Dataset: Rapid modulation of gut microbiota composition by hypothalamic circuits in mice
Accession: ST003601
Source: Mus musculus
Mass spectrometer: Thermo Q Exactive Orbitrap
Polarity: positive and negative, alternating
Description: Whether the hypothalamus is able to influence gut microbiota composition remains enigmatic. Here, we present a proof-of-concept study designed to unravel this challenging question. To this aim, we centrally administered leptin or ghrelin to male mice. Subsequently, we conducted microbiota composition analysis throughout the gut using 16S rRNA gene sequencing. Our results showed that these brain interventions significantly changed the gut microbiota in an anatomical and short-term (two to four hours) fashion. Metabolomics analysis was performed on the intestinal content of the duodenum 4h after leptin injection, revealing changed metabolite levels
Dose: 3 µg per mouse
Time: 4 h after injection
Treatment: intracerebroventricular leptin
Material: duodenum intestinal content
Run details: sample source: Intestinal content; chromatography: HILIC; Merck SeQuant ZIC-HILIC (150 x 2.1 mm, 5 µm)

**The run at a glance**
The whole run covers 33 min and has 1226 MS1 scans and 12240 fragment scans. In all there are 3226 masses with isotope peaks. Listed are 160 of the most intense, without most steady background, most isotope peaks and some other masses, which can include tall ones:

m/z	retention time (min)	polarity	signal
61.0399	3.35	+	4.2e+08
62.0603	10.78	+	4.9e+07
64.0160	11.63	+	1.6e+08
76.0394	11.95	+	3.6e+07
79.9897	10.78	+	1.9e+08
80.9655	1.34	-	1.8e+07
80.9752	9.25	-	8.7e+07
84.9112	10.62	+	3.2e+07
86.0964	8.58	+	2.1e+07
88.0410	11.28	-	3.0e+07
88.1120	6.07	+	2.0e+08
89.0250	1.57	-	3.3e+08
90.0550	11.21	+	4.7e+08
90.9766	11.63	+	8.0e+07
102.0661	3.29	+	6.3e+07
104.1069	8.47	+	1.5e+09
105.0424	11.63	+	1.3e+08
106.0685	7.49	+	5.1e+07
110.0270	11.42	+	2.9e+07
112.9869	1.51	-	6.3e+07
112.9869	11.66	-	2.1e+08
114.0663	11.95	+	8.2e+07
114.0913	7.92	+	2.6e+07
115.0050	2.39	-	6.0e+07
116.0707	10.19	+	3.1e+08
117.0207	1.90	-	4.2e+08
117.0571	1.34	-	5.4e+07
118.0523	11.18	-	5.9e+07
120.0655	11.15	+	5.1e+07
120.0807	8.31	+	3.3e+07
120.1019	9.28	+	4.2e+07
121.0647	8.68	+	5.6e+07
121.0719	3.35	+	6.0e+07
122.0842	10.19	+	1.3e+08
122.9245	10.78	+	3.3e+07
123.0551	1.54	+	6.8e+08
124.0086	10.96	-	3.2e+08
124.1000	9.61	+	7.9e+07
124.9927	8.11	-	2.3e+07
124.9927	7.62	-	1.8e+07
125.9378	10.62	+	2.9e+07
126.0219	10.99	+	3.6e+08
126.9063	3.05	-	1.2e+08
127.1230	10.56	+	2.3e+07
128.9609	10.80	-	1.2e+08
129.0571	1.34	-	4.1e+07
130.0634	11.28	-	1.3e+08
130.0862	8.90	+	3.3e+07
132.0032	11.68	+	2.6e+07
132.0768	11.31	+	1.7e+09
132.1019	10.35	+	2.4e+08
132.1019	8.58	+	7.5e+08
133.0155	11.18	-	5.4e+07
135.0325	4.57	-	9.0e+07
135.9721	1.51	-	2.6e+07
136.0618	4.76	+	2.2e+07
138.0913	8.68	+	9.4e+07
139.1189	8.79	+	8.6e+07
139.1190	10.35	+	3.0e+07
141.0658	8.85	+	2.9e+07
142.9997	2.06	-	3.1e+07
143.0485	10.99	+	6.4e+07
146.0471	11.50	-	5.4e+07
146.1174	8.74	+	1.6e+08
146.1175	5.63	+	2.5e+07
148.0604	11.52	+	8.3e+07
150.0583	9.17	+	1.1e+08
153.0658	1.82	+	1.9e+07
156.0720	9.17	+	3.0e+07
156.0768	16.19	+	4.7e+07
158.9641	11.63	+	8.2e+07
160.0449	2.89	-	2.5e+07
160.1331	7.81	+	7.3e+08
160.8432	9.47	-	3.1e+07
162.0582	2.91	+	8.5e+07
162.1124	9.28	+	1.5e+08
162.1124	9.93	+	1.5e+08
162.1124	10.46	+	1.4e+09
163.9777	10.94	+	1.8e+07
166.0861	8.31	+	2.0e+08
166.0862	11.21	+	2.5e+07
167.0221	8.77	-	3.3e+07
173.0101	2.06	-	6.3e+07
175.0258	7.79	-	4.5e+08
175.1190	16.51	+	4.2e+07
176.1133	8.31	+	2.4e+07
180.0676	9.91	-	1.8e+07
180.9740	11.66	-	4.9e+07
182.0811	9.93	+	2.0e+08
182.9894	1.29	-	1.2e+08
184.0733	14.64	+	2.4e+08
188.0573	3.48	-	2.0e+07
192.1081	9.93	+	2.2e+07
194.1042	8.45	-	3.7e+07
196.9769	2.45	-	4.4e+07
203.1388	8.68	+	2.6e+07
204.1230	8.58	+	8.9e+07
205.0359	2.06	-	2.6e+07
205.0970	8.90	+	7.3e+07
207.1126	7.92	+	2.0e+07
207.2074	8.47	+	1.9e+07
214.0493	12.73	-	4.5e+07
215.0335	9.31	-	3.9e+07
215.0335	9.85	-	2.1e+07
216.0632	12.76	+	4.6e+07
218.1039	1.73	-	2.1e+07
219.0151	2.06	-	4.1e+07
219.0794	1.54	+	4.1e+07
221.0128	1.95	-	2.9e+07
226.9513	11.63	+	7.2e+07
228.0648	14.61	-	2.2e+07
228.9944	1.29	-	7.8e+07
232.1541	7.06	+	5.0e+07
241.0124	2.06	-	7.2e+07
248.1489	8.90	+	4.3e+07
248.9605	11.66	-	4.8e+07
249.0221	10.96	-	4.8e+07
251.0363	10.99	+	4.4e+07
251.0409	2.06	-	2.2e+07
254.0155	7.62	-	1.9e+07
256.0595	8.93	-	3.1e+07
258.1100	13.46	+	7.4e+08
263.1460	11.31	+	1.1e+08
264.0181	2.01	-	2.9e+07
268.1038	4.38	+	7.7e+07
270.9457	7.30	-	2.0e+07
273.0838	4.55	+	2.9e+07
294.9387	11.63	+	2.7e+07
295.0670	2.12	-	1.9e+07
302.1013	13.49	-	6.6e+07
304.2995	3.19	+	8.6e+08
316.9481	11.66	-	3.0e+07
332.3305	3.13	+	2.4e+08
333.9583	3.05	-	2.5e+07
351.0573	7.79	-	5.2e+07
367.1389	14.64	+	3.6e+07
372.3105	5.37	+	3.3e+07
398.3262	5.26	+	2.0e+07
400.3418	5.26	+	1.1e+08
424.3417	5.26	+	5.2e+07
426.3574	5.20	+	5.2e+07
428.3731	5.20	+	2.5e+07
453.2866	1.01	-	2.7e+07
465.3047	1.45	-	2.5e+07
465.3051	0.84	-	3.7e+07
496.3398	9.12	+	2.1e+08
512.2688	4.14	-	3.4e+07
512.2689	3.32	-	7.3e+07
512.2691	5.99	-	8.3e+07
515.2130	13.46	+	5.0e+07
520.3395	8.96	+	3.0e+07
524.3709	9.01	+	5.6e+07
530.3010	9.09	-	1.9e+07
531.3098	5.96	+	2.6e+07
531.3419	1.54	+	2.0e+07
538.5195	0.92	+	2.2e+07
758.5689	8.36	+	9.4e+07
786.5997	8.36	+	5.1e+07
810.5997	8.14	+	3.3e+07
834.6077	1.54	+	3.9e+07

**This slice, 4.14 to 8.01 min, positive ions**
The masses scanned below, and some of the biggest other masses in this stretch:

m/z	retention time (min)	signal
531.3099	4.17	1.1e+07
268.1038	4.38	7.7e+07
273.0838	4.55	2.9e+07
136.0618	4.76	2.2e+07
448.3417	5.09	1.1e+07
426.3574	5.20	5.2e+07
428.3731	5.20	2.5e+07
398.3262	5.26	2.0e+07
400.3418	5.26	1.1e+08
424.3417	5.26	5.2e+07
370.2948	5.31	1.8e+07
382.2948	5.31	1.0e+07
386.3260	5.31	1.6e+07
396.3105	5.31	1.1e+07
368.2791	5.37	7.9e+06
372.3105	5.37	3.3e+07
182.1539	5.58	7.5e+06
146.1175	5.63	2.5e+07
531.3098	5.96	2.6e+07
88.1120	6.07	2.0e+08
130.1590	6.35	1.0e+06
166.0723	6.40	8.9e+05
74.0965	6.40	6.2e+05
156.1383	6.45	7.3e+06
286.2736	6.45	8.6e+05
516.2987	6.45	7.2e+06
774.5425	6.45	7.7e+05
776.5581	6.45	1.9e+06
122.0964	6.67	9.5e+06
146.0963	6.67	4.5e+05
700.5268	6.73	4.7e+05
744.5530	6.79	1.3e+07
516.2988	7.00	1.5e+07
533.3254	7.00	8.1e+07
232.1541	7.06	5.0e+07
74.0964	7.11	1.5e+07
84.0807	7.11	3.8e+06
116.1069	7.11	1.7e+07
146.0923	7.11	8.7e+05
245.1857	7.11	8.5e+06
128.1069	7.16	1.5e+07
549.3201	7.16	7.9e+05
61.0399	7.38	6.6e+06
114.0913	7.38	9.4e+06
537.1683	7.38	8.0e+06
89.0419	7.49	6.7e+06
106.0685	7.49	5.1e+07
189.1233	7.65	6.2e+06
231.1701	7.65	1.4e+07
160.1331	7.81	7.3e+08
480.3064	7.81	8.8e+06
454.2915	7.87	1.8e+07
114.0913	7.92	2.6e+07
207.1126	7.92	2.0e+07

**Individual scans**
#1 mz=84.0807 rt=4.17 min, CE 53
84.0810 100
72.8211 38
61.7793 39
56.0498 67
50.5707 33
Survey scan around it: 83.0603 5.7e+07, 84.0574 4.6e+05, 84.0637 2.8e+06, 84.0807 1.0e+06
Composition C5H10N+; not identified further. This scan alone may not settle the call. The spectrum may be mixed.

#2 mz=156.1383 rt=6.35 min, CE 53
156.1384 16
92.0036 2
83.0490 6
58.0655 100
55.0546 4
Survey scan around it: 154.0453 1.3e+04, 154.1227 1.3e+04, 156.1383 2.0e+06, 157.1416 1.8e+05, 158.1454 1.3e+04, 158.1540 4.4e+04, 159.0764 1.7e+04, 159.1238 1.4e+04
[M+H]+ of C9H17NO, probably Triacetonamine, CC1(C)CC(=O)CC(C)(C)N1. Confidence 0.85. Likely class: Piperidines.
Assigned peaks:
156.1384 precursor
83.0490 C5H7O+
58.0655 C3H8N+
Chance of each structure for C9H17NO [M+H]+:
0.85 Triacetonamine, CC1(C)CC(=O)CC(C)(C)N1
0.15 something else

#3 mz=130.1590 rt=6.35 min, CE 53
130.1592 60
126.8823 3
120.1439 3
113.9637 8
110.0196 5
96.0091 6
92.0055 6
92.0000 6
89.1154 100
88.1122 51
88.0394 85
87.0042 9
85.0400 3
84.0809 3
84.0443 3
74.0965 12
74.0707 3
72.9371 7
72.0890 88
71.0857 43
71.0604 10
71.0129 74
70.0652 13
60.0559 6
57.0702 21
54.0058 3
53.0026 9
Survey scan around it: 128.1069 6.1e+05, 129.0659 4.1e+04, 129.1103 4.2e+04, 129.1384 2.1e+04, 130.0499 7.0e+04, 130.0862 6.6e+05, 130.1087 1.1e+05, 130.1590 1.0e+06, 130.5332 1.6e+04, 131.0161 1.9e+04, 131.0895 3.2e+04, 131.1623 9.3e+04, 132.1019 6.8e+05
Composition C8H20N+; not identified further. Some main peaks are unassigned, so the spectrum may be mixed.

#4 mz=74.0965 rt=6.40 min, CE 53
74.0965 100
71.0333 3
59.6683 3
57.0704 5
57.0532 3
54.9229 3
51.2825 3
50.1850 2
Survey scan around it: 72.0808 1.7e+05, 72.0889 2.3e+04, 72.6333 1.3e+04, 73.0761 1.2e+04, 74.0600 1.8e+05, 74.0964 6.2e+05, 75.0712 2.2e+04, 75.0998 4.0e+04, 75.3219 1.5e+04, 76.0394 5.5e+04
Composition C4H12N+; not identified further.

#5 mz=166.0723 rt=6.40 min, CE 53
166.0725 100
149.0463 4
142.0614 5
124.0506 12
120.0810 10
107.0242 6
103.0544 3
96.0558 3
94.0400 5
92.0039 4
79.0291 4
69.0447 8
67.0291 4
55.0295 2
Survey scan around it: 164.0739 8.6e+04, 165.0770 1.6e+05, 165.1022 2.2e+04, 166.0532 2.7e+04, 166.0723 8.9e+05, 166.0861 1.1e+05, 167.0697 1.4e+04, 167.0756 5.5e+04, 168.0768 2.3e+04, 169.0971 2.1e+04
[M+H]+ of C6H7N5O; best candidate, uncertain: 7-MeG, Cn1cnc2nc(N)nc(O)c21. Confidence 0.60.
Assigned peaks:
166.0725 precursor
149.0463 C6H5N4O+
124.0506 C5H6N3O+
107.0242 C5H3N2O+
96.0558 C4H6N3+
94.0400 C4H4N3+
79.0291 C4H3N2+
69.0447 C3H5N2+
67.0291 C3H3N2+
55.0295 C2H3N2+
Chance of each structure for C6H7N5O [M+H]+:
0.60 7-MeG, Cn1cnc2nc(N)nc(O)c21
0.06 2-amino-7,8-dihydro-3H-pteridin-4-one, Nc1nc2c(c(=O)[nH]1)N=CCN2
0.06 9-Methylguanine, Cn1cnc2c(O)nc(N)nc21
0.28 something else

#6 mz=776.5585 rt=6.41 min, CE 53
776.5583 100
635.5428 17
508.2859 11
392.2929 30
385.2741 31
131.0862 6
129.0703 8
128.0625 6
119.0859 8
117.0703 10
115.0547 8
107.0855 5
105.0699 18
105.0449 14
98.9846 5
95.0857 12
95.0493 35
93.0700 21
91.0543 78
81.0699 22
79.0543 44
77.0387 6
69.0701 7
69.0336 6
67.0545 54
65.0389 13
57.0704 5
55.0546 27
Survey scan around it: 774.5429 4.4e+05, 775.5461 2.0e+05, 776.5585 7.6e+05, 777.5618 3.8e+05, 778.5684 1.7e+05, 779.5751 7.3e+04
Tentative composition C45H79NO7P+. Confidence 0.59.
Assigned peaks:
776.5583 precursor
392.2929 C20H43NO4P+
385.2741 C25H37O3+
131.0862 C10H11+
129.0703 C10H9+
119.0859 C9H11+
117.0703 C9H9+
115.0547 C9H7+
107.0855 C8H11+
105.0699 C8H9+
98.9846 H4O4P+
95.0857 C7H11+
95.0493 C6H7O+
93.0700 C7H9+
91.0543 C7H7+
81.0699 C6H9+
79.0543 C6H7+
77.0387 C6H5+
69.0701 C5H9+
69.0336 C4H5O+
67.0545 C5H7+
65.0389 C5H5+
57.0704 C4H9+
55.0546 C4H7+

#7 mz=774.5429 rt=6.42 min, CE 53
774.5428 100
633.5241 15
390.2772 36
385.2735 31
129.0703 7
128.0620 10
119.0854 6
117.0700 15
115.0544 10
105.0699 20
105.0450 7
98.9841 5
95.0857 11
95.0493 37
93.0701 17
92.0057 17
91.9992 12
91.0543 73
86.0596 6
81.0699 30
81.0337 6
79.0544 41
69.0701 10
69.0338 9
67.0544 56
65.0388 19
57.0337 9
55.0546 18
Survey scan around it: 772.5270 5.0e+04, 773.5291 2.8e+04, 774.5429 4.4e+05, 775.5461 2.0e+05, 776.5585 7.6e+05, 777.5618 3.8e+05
Likely the lipid PE O-40:8 (C45H76NO7P, [M+H]+). Confidence 0.77.
Assigned peaks:
774.5428 precursor
633.5241 C43H69O3+
390.2772 C20H41NO4P+
385.2735 C25H37O3+
129.0703 C10H9+
119.0854 C9H11+
117.0700 C9H9+
115.0544 C9H7+
105.0699 C8H9+
98.9841 H4O4P+
95.0857 C7H11+
95.0493 C6H7O+
93.0701 C7H9+
91.0543 C7H7+
86.0596 C4H8NO+
81.0699 C6H9+
81.0337 C5H5O+
79.0544 C6H7+
69.0701 C5H9+
69.0338 C4H5O+
67.0544 C5H7+
65.0388 C5H5+
57.0337 C3H5O+
55.0546 C4H7+

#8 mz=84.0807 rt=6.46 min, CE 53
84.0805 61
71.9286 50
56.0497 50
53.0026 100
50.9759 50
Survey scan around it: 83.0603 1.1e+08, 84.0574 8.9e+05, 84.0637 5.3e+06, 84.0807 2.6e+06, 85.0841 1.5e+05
Ion C5H10N+, likely [M+H]+ of C5H9N; structure open. The spectrum may be mixed.

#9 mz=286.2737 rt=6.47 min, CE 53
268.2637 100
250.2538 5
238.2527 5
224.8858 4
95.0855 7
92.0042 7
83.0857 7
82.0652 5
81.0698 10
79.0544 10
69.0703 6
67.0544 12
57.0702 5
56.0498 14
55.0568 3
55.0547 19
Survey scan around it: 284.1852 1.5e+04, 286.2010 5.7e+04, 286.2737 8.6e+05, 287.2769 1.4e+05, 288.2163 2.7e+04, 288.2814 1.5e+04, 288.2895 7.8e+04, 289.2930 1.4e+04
Ion C17H36NO2+, likely [M+H]+ of C17H35NO2; structure open. Confidence 0.94. Likely class: Organooxygen compounds.
Assigned peaks:
268.2637 C17H34NO+
250.2538 C17H32N+
238.2527 C16H32N+
95.0855 C7H11+
83.0857 C6H11+
82.0652 C5H8N+
81.0698 C6H9+
79.0544 C6H7+
69.0703 C5H9+
67.0544 C5H7+
57.0702 C4H9+
56.0498 C3H6N+
55.0547 C4H7+

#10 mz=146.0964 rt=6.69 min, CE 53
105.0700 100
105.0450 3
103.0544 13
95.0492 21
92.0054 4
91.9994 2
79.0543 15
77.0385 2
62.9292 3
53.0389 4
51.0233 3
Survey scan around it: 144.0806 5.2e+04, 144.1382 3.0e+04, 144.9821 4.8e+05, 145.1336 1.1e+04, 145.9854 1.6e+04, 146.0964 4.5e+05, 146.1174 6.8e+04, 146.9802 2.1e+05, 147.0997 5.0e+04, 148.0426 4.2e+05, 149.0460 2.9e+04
Composition C10H12N+; not identified further. Confidence 0.99.
Assigned peaks:
105.0700 C8H9+
103.0544 C8H7+
79.0543 C6H7+

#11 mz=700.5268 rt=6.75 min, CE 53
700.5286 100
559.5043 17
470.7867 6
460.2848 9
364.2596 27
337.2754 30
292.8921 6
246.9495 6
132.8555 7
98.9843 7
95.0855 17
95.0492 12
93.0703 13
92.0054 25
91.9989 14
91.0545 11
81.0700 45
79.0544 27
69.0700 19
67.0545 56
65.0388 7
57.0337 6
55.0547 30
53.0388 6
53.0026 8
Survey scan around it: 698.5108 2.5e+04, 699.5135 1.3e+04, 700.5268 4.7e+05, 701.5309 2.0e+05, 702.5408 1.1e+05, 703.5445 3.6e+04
Ion C39H75NO7P+, likely [M+H]+ of C39H74NO7P; structure open. Confidence 0.90. Likely class: Glycerophospholipids. This scan alone may not settle the call.
Assigned peaks:
700.5286 precursor
98.9843 H4O4P+
95.0855 C7H11+
95.0492 C6H7O+
93.0703 C7H9+
91.0545 C7H7+
81.0700 C6H9+
79.0544 C6H7+
69.0700 C5H9+
67.0545 C5H7+
65.0388 C5H5+
57.0337 C3H5O+
55.0547 C4H7+
53.0388 C4H5+
53.0026 C3HO+

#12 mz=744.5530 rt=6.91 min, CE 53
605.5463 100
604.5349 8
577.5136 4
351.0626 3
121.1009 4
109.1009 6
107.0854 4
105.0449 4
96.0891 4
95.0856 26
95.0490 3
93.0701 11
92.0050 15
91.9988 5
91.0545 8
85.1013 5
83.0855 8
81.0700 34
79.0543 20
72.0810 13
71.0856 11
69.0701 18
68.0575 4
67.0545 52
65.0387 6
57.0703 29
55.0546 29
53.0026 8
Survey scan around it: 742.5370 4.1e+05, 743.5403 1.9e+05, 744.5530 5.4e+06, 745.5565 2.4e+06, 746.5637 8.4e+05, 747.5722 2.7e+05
Composition C41H79NO8P+; not identified further. Confidence 0.92. Likely class: Glycerophospholipids.
Assigned peaks:
121.1009 C9H13+
109.1009 C8H13+
107.0854 C8H11+
95.0856 C7H11+
93.0701 C7H9+
91.9988 CH2NO4+
91.0545 C7H7+
85.1013 C6H13+
83.0855 C6H11+
81.0700 C6H9+
79.0543 C6H7+
72.0810 C4H10N+
71.0856 C5H11+
69.0701 C5H9+
67.0545 C5H7+
65.0387 C5H5+
57.0703 C4H9+
55.0546 C4H7+
53.0026 C3HO+

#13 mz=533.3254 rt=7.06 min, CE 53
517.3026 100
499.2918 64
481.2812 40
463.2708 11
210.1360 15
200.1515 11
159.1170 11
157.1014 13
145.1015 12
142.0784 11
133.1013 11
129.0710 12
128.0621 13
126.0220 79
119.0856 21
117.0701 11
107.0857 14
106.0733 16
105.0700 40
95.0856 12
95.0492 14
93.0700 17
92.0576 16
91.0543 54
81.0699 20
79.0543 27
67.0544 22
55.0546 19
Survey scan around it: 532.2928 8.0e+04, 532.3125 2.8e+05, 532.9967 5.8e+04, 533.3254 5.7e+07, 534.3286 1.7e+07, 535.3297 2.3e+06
Tentative composition C26H49N2O7S+. Confidence 0.71.
Assigned peaks:
210.1360 C11H18N2O2+•
159.1170 C12H15+
157.1014 C12H13+
145.1015 C11H13+
142.0784 C11H10+•
133.1013 C10H13+
129.0710 C10H9+
128.0621 C10H8+•
126.0220 C2H8NO3S+
119.0856 C9H11+
117.0701 C9H9+
107.0857 C8H11+
105.0700 C8H9+
95.0856 C7H11+
95.0492 C6H7O+
93.0700 C7H9+
91.0543 C7H7+
81.0699 C6H9+
79.0543 C6H7+
67.0544 C5H7+
55.0546 C4H7+

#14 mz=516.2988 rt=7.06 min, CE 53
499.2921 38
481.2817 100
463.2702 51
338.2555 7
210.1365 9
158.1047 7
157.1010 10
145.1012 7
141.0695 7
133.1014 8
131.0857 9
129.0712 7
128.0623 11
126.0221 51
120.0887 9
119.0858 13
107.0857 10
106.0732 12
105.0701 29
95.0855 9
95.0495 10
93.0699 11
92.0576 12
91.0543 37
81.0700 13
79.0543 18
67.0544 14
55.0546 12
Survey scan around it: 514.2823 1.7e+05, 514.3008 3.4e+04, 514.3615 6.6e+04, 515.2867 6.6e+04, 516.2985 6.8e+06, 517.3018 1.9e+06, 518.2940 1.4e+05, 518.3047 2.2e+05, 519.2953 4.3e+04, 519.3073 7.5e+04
Composition C26H46NO7S+; not identified further. Confidence 0.92. Likely class: Steroids and steroid derivatives.
Assigned peaks:
157.1010 C12H13+
145.1012 C11H13+
141.0695 C11H9+
133.1014 C10H13+
131.0857 C10H11+
128.0623 C10H8+•
126.0221 C2H8NO3S+
119.0858 C9H11+
107.0857 C8H11+
105.0701 C8H9+
95.0855 C7H11+
95.0495 C6H7O+
93.0699 C7H9+
91.0543 C7H7+
81.0700 C6H9+
79.0543 C6H7+
67.0544 C5H7+
55.0546 C4H7+

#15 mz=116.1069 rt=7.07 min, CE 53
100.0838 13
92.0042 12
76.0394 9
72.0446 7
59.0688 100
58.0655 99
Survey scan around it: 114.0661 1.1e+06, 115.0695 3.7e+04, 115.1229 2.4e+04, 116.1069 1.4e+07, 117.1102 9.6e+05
Composition C6H14NO+; not identified further. Some main peaks are unassigned, so the spectrum may be mixed.

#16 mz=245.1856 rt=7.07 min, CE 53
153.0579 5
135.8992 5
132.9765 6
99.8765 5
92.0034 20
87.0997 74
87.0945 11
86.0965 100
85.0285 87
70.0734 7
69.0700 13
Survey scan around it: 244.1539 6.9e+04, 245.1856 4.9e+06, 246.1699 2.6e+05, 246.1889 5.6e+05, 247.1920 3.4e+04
Ion C12H25N2O3+, likely [M+H]+ of C12H24N2O3; structure open. Confidence 0.72. Likely class: Carboxylic acids and derivatives. This scan alone may not settle the call.
Assigned peaks:
86.0965 C5H12N+
85.0285 C4H5O2+
69.0700 C5H9+
Chance of each structure for C12H24N2O3 [M+H]+:
0.10 H-Leu-Ile-OH, CCC(C)C(NC(=O)C(N)CC(C)C)C(=O)O
0.08 Leucylleucine, CC(C)CC(N)C(=O)NC(CC(C)C)C(=O)O
0.03 H-Ile-Leu-OH, CCC(C)C(N)C(=O)NC(CC(C)C)C(=O)O
0.79 something else

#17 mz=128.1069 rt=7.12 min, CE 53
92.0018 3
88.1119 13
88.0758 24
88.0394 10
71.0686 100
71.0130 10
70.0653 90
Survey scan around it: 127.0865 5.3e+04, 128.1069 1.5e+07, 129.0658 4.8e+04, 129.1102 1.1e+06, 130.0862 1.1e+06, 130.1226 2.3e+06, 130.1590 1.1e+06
Composition C7H14NO+; not identified further. Confidence 0.99.
Assigned peaks:
88.0758 C4H10NO+
70.0653 C4H8N+

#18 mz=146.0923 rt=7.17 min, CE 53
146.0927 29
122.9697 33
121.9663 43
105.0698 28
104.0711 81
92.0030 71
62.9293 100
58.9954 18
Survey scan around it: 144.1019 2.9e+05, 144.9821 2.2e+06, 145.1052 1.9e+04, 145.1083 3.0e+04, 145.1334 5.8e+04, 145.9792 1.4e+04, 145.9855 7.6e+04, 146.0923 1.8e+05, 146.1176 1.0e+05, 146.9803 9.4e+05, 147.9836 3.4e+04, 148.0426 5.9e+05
Tentative composition C5H12N3O2+. This ion alone may not settle the call. Some main peaks are unassigned, so the spectrum may be mixed. The spectrum may be mixed.

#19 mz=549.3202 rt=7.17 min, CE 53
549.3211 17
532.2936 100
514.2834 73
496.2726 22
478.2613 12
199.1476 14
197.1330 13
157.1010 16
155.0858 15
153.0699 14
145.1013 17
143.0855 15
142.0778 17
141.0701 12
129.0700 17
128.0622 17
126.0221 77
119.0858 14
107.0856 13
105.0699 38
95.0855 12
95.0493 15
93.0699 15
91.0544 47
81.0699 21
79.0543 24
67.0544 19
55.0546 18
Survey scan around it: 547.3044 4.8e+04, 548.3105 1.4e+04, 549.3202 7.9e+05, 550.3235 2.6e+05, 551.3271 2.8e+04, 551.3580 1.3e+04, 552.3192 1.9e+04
Tentative composition C26H49N2O8S+. This ion alone may not settle the call. Confidence 0.74.
Assigned peaks:
549.3211 precursor
532.2936 C26H46NO8S+
514.2834 C26H44NO7S+
496.2726 C26H42NO6S+
478.2613 C26H40NO5S+
199.1476 C15H19+
197.1330 C15H17+
157.1010 C12H13+
155.0858 C12H11+
145.1013 C11H13+
143.0855 C11H11+
142.0778 C11H10+•
141.0701 C11H9+
129.0700 C10H9+
128.0622 C10H8+•
126.0221 C2H8NO3S+
119.0858 C9H11+
107.0856 C8H11+
105.0699 C8H9+
95.0855 C7H11+
95.0493 C6H7O+
93.0699 C7H9+
91.0544 C7H7+
81.0699 C6H9+
79.0543 C6H7+
67.0544 C5H7+
55.0546 C4H7+

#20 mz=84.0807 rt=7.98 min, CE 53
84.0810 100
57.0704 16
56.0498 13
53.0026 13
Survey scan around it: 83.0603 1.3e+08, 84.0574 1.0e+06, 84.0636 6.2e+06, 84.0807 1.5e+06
Composition C5H10N+; not identified further. This scan alone may not settle the call. Confidence 0.98. The spectrum may be mixed.
Assigned peaks:
84.0810 precursor
57.0704 C4H9+
56.0498 C3H6N+
Chance of each structure for C5H11NO [M+H-H2O]+:
0.18 Isovaleramide, CC(C)CC(N)=O
0.04 N-Butylformamide, CCCCNC=O
0.78 something else

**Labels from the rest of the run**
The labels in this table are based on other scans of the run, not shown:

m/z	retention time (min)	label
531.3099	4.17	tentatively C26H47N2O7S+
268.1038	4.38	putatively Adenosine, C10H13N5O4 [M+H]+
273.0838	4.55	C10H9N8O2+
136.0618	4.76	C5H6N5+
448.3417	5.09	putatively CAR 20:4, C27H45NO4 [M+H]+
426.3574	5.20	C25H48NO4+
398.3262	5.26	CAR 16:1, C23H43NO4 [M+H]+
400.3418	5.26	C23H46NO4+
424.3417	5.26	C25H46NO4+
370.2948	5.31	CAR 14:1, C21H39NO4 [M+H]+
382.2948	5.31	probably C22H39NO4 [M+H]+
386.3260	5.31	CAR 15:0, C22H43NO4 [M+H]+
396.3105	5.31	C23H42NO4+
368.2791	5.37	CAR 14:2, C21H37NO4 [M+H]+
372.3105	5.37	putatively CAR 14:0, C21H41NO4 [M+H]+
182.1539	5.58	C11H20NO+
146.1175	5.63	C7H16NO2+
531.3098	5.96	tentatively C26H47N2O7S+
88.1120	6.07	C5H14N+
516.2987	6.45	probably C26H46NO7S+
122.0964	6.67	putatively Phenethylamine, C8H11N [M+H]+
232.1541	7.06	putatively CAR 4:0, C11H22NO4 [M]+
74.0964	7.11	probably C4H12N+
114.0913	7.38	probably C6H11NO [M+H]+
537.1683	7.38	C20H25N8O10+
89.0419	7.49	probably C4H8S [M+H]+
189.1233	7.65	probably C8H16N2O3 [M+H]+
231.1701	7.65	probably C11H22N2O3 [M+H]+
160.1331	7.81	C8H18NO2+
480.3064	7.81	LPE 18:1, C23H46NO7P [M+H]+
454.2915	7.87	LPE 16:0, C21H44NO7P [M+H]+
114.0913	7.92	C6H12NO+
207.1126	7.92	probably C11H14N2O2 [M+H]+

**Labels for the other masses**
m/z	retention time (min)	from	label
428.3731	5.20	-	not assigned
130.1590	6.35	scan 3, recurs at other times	probably C8H20N+ (the spectrum may be mixed) (perhaps background, or a peak's tail)
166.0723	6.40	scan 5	tentatively 7-MeG, C6H7N5O [M+H]+
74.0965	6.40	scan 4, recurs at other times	probably C4H12N+ (perhaps background, or a peak's tail)
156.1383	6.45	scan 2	likely Triacetonamine, C9H17NO [M+H]+, usually a lab contaminant
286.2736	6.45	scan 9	probably C17H35NO2 [M+H]+
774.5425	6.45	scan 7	likely PE O-40:8, C45H76NO7P [M+H]+
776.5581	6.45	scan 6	tentatively C45H79NO7P+
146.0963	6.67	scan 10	C10H12N+
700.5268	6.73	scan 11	probably C39H74NO7P [M+H]+
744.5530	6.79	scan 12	C41H79NO8P+
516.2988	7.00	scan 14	C26H46NO7S+
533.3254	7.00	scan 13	tentatively C26H49N2O7S+
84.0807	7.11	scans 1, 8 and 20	probably C5H9N [M+H]+ (the spectrum may be mixed)
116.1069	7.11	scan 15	probably C6H14NO+ (the spectrum may be mixed)
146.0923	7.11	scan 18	tentatively C5H12N3O2+ (the spectrum may be mixed)
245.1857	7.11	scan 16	probably C12H24N2O3 [M+H]+
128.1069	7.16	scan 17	C7H14NO+
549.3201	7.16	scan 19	tentatively C26H49N2O8S+
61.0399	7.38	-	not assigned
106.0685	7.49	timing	probably [M+NH4]+ of the molecule that gives 89.0419 (C4H8S)

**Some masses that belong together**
- At 7.49 min, 2 masses probably come from one molecule, C4H8S: 89.0419 [M+H]+ and 106.0685 [M+NH4]+.